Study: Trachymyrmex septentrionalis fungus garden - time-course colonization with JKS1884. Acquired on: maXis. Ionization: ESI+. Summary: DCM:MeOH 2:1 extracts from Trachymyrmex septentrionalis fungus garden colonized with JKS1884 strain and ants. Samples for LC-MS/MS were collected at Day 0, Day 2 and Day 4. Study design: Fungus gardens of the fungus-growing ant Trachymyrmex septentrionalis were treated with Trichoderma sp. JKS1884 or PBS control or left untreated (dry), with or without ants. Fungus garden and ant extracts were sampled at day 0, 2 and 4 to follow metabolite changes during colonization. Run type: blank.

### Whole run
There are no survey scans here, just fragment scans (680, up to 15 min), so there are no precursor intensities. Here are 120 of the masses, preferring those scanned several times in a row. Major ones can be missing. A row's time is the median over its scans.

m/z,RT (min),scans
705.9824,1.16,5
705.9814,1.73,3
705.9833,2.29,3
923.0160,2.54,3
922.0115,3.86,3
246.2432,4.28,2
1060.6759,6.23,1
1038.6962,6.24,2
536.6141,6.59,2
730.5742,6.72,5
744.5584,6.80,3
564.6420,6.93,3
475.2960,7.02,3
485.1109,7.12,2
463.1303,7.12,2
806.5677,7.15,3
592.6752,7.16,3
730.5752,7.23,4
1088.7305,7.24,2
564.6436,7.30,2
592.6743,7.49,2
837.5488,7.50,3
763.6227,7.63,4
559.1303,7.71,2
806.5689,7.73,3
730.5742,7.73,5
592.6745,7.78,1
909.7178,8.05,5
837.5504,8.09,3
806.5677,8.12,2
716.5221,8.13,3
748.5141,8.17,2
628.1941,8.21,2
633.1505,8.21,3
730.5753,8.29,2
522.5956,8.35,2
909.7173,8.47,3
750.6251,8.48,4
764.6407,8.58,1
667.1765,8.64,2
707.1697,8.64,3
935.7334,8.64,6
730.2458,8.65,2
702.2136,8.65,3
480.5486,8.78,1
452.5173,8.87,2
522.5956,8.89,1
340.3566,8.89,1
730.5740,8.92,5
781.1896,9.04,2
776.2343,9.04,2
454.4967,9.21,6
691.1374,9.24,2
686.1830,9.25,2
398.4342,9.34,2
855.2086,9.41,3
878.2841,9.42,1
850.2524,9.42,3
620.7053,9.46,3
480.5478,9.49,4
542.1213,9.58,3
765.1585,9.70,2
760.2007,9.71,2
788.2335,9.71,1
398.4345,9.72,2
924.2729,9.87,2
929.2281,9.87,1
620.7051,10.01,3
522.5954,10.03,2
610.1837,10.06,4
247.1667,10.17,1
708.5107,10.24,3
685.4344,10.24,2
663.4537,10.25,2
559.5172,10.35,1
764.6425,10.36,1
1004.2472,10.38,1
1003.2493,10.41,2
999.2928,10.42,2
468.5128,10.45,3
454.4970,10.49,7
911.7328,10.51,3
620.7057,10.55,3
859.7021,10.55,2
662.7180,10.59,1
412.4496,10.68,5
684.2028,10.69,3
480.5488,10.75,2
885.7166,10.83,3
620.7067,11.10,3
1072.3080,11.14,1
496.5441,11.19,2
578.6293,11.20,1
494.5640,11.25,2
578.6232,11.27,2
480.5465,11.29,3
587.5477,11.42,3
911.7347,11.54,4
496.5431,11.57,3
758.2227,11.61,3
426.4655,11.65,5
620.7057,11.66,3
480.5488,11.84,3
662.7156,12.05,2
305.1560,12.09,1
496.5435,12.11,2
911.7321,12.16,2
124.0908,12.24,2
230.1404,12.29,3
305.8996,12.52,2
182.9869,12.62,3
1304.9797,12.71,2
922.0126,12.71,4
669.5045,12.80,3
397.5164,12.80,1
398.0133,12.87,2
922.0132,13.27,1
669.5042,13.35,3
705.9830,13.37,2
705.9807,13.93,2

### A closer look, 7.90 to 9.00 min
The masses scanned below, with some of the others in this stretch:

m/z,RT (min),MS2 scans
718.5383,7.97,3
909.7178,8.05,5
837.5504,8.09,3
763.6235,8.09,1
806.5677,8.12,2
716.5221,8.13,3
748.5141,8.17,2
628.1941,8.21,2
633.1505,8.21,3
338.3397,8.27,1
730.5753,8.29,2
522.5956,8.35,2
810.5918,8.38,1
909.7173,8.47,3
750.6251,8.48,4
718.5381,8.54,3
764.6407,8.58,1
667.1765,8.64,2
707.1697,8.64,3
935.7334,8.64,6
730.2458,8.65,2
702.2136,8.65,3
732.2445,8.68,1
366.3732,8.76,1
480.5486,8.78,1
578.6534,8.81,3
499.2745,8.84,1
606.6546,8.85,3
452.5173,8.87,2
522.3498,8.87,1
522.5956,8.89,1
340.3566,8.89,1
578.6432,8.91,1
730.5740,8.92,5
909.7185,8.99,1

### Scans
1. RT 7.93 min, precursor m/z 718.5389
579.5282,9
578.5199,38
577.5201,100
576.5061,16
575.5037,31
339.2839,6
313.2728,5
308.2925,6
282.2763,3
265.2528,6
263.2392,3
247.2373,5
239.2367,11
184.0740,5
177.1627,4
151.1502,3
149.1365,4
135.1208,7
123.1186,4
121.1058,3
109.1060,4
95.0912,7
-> PE 34:1, C39H76NO8P, [M+H]+; phosphatidylethanolamine by its class-specific fragments.
Annotated peaks:
m/z 239.2367 C16H31O+
m/z 265.2528 C18H33O+
m/z 575.5037 C37H67O4+
m/z 577.5201 C37H69O4+ (C2H8NO4P lost)
m/z 578.5199 C36H68NO4+ (C3H9O4P lost)

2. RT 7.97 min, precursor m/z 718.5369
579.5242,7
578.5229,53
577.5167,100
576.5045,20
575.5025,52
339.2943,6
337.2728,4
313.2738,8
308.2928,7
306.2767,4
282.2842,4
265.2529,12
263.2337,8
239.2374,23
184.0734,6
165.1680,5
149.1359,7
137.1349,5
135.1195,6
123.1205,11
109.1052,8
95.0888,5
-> The ion is C39H77NO8P+. Estimated probability 0.95.
Annotated peaks:
m/z 184.0734 C5H15NO4P+
m/z 239.2374 C16H31O+
m/z 265.2529 C18H33O+
m/z 313.2738 C19H37O3+
m/z 575.5025 C37H67O4+

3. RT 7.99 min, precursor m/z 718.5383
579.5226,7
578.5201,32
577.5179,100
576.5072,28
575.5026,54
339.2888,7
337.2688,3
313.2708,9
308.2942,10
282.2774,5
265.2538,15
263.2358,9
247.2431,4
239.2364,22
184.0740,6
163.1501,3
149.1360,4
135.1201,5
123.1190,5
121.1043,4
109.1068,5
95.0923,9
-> The ion is C39H77NO8P+. A better scan would help confirm this.

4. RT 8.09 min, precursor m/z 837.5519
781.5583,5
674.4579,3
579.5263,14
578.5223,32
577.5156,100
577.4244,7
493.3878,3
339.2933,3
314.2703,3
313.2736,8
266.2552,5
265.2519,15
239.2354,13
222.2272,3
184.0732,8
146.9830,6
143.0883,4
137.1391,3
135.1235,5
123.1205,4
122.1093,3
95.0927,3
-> Likely formula C43H81O13P ([M+H]+, ion C43H82O13P+). Estimated probability 0.95.
Annotated peaks:
m/z 313.2736 C19H37O3+
m/z 577.4244 C31H62O7P+
m/z 781.5583 C41H82O11P+ (C2O2 lost)

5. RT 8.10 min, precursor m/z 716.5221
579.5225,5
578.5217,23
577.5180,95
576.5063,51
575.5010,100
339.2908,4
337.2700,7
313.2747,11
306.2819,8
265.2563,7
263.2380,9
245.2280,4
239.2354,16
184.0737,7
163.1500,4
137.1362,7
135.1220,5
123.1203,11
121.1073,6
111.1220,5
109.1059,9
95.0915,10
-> The ion is C39H75NO8P+. Estimated probability 1.00. Class: Glycerophospholipids.
Annotated peaks:
m/z 163.1500 C12H19+
m/z 184.0737 C5H15NO4P+
m/z 263.2380 C18H31O+
m/z 306.2819 C20H36NO+
m/z 313.2747 C19H37O3+

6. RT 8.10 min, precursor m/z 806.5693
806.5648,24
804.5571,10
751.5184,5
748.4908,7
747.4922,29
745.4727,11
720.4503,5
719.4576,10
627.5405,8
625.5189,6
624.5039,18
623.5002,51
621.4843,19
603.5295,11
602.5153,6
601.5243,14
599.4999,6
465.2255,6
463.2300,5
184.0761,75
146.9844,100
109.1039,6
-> Likely the lipid PC 38:6 (C46H80NO8P, [M+H]+). A better scan would help confirm this. Estimated probability 0.76.
Annotated peaks:
m/z 146.9844 C4H4O4P+
m/z 184.0761 C12H10NO+
m/z 463.2300 C25H36O6P+
m/z 601.5243 C39H69O4+
m/z 602.5153 C38H68NO4+
m/z 621.4843 C34H70O7P+ (C12H11NO lost)
m/z 748.4908 C42H71NO8P+ (C4H10 lost)
m/z 806.5648 C46H81NO8P+ (precursor)

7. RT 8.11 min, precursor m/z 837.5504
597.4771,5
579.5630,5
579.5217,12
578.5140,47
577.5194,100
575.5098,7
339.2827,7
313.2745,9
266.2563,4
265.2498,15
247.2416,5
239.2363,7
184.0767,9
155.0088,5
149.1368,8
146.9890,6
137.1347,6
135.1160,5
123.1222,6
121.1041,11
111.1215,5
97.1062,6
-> Likely formula C43H81O13P ([M+H]+, ion C43H82O13P+). Estimated probability 0.88. Class: Glycerophospholipids. A better scan would help confirm this.
Annotated peaks:
m/z 247.2416 C18H31+
m/z 313.2745 C19H37O3+
m/z 575.5098 C37H67O4+
m/z 577.5194 C37H69O4+
m/z 597.4771 C35H65O7+

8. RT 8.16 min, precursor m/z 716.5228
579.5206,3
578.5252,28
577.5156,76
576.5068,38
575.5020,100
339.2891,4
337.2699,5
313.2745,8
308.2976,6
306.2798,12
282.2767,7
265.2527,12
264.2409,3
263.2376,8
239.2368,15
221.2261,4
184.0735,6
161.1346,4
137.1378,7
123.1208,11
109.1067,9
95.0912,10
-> The ion is C39H75NO8P+. Estimated probability 1.00.
Annotated peaks:
m/z 184.0735 C5H15NO4P+
m/z 239.2368 C16H31O+
m/z 263.2376 C18H31O+
m/z 265.2527 C18H33O+
m/z 306.2798 C20H36NO+
m/z 308.2976 C20H38NO+
m/z 313.2745 C19H37O3+
m/z 339.2891 C21H39O3+

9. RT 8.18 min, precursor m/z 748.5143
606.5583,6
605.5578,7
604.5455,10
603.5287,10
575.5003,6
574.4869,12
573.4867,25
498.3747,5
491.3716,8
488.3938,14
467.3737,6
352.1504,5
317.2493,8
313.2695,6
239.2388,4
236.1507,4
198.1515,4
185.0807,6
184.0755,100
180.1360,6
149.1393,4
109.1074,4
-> Tentative composition C39H75NO10P+. Estimated probability 0.52.
Annotated peaks:
m/z 236.1507 C10H22NO5+
m/z 317.2493 C21H33O2+
m/z 467.3737 C28H51O5+
m/z 488.3938 C27H54NO6+
m/z 498.3747 C28H53NO4P+
m/z 574.4869 C36H64NO4+

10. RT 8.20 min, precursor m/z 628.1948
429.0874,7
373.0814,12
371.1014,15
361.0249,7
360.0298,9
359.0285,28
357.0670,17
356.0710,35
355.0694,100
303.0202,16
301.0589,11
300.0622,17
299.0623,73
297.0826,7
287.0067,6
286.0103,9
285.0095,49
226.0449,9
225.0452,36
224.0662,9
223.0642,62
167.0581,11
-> Likely siloxane background ion. Estimated probability 0.95.

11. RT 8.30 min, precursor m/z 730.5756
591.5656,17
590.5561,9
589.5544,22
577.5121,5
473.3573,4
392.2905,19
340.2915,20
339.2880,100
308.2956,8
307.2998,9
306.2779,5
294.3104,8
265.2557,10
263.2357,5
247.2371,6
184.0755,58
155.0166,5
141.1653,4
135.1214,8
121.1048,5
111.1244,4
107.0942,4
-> The ion is C41H81NO7P+. A better scan would help confirm this.

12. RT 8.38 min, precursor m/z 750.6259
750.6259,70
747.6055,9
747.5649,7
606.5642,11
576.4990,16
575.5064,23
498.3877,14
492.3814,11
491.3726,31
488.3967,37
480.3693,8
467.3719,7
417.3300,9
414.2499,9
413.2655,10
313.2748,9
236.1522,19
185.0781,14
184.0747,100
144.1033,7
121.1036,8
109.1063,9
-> Level 3: DGTS 35:2 | C45H83NO7 | [M+H]+. Only the total of carbons and double bonds is known.
Annotated peaks:
m/z 144.1033 C7H14NO2+
m/z 313.2748 C19H37O3+
m/z 414.2499 C21H36NO7+
m/z 480.3693 C28H50NO5+
m/z 488.3967 C27H54NO6+
m/z 491.3726 C30H51O5+
m/z 492.3814 C30H52O5+•
m/z 575.5064 C37H67O4+ (C8H17NO3 lost)
m/z 606.5642 C42H72NO+
m/z 750.6259 C45H84NO7+ (precursor)

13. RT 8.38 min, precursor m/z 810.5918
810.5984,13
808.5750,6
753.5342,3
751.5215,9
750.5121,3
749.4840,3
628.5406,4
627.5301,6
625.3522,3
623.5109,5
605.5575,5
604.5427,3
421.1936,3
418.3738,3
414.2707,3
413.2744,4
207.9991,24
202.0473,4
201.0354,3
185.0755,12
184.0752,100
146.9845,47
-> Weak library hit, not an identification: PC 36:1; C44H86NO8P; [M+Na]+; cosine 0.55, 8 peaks. Formula: undetermined.

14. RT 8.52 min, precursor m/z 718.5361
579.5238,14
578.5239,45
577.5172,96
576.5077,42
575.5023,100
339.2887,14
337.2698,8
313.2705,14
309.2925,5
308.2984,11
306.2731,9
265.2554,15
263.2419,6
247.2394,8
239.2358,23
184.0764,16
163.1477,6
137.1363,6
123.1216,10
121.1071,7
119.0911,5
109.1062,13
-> The ion is C39H77NO8P+. Estimated probability 0.95. Class: Glycerophospholipids.
Annotated peaks:
m/z 184.0764 C12H10NO+
m/z 265.2554 C18H33O+
m/z 308.2984 C20H38NO+

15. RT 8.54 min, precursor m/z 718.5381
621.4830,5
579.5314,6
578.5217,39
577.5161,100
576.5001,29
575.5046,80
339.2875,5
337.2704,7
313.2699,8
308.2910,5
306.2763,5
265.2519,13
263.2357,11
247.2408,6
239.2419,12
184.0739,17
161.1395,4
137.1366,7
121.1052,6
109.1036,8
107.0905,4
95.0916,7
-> The ion is C39H77NO8P+. Estimated probability 0.95.
Annotated peaks:
m/z 184.0739 C5H15NO4P+
m/z 575.5046 C37H67O4+
m/z 576.5001 C36H66NO4+

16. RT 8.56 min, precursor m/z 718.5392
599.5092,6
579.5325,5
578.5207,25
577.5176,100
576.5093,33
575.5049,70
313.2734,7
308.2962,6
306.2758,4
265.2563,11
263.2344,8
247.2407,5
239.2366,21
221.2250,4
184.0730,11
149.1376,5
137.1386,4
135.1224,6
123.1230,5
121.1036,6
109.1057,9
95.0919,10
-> The ion is C39H77NO8P+. Estimated probability 0.99.
Annotated peaks:
m/z 239.2366 C16H31O+
m/z 308.2962 C20H38NO+
m/z 313.2734 C19H37O3+
m/z 575.5049 C37H67O4+

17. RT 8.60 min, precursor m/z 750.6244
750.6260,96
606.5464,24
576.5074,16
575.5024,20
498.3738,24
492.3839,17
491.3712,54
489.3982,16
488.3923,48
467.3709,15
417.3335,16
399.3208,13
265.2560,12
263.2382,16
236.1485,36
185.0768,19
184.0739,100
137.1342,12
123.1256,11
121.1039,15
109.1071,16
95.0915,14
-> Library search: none. Formula: undetermined. By mass alone: 137.1342 C10H17+.

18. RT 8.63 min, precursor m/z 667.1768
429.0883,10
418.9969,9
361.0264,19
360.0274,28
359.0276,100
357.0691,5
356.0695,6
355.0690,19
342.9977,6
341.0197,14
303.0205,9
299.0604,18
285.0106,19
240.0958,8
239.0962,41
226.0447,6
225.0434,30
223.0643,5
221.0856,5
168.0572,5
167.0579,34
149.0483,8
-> Likely siloxane background ion. Estimated probability 0.95.

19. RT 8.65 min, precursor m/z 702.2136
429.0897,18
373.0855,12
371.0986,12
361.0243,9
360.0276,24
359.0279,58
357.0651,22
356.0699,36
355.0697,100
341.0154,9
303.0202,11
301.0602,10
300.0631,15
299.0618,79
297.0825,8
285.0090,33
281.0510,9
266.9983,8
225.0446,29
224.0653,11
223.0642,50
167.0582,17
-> Likely siloxane background ion. Estimated probability 0.95.

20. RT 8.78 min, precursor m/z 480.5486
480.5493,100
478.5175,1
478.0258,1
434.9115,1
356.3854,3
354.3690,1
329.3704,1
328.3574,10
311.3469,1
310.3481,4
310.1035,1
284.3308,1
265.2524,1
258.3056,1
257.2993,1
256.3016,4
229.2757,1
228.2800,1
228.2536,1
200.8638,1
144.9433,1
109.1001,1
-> Tentative composition C33H70N+.

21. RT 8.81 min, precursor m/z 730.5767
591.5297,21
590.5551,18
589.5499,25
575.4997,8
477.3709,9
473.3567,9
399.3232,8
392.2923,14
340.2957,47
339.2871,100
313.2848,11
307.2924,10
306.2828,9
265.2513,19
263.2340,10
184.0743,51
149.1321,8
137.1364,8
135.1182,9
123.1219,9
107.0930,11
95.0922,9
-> Tentative composition C41H81NO7P+.

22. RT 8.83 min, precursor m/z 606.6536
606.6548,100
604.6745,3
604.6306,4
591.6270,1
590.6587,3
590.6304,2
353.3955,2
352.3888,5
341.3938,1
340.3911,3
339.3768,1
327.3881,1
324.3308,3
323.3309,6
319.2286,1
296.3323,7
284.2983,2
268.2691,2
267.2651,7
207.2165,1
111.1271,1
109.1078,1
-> Tentative composition C41H84NO+.

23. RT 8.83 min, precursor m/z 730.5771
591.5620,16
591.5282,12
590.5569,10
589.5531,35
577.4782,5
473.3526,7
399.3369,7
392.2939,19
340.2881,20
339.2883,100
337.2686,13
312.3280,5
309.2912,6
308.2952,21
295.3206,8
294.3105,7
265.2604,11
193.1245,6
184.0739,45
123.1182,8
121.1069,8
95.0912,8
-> Tentative composition C41H81NO7P+. Estimated probability 0.75.
Annotated peaks:
m/z 123.1182 C9H15+
m/z 184.0739 C5H15NO4P+
m/z 193.1245 C12H17O2+
m/z 308.2952 C20H38NO+
m/z 312.3280 C20H42NO+
m/z 340.2881 C20H38NO3+
m/z 392.2939 C20H43NO4P+

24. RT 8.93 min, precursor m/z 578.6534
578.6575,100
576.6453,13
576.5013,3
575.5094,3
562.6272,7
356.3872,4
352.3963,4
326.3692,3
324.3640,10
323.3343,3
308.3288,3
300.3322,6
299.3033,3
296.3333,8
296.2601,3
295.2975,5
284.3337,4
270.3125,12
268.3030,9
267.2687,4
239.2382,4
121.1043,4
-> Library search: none. Formula: undetermined.

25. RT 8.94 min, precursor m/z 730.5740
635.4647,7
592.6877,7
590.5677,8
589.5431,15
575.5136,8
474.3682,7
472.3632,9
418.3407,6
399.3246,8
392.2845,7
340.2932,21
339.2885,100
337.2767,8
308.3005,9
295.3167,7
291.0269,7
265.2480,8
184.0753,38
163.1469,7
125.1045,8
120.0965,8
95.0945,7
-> The ion is C41H81NO7P+. A better scan would help confirm this.

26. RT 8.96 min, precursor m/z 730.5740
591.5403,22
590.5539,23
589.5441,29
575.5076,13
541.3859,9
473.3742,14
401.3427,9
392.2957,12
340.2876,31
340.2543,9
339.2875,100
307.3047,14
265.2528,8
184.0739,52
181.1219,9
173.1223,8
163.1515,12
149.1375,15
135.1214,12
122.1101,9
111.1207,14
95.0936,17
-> The ion is C41H81NO7P+.

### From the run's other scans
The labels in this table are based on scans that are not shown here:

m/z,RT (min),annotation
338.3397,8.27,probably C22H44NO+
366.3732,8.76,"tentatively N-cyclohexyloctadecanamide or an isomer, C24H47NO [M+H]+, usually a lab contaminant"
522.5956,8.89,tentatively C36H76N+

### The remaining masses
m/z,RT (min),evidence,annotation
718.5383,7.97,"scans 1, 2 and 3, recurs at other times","PE 34:1, C39H76NO8P [M+H]+ (perhaps background, or a peak's tail)"
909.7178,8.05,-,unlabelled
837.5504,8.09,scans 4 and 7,probably C43H81O13P [M+H]+
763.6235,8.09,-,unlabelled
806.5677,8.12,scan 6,"likely PC 38:6, C46H80NO8P [M+H]+"
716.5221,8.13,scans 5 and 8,C39H75NO8P+
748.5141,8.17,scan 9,tentatively C39H75NO10P+
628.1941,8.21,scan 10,probably a siloxane background ion
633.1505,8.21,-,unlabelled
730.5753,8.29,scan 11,probably C41H81NO7P+
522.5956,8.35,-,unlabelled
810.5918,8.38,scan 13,unlabelled
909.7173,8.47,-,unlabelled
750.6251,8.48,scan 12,"DGTS 35:2, C45H83NO7 [M+H]+"
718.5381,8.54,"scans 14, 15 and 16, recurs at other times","C39H77NO8P+ (perhaps background, or a peak's tail)"
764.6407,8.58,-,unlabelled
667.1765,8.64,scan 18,probably a siloxane background ion
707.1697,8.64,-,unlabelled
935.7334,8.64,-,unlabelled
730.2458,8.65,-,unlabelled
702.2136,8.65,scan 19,probably a siloxane background ion
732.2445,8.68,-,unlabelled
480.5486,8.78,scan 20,tentatively C33H70N+
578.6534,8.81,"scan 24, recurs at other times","unlabelled (perhaps background, or a peak's tail)"
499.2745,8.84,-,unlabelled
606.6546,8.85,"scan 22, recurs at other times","tentatively C41H84NO+ (perhaps background, or a peak's tail)"
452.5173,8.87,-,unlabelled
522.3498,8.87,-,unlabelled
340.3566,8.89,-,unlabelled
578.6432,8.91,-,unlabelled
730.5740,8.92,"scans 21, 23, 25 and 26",tentatively C41H81NO7P+
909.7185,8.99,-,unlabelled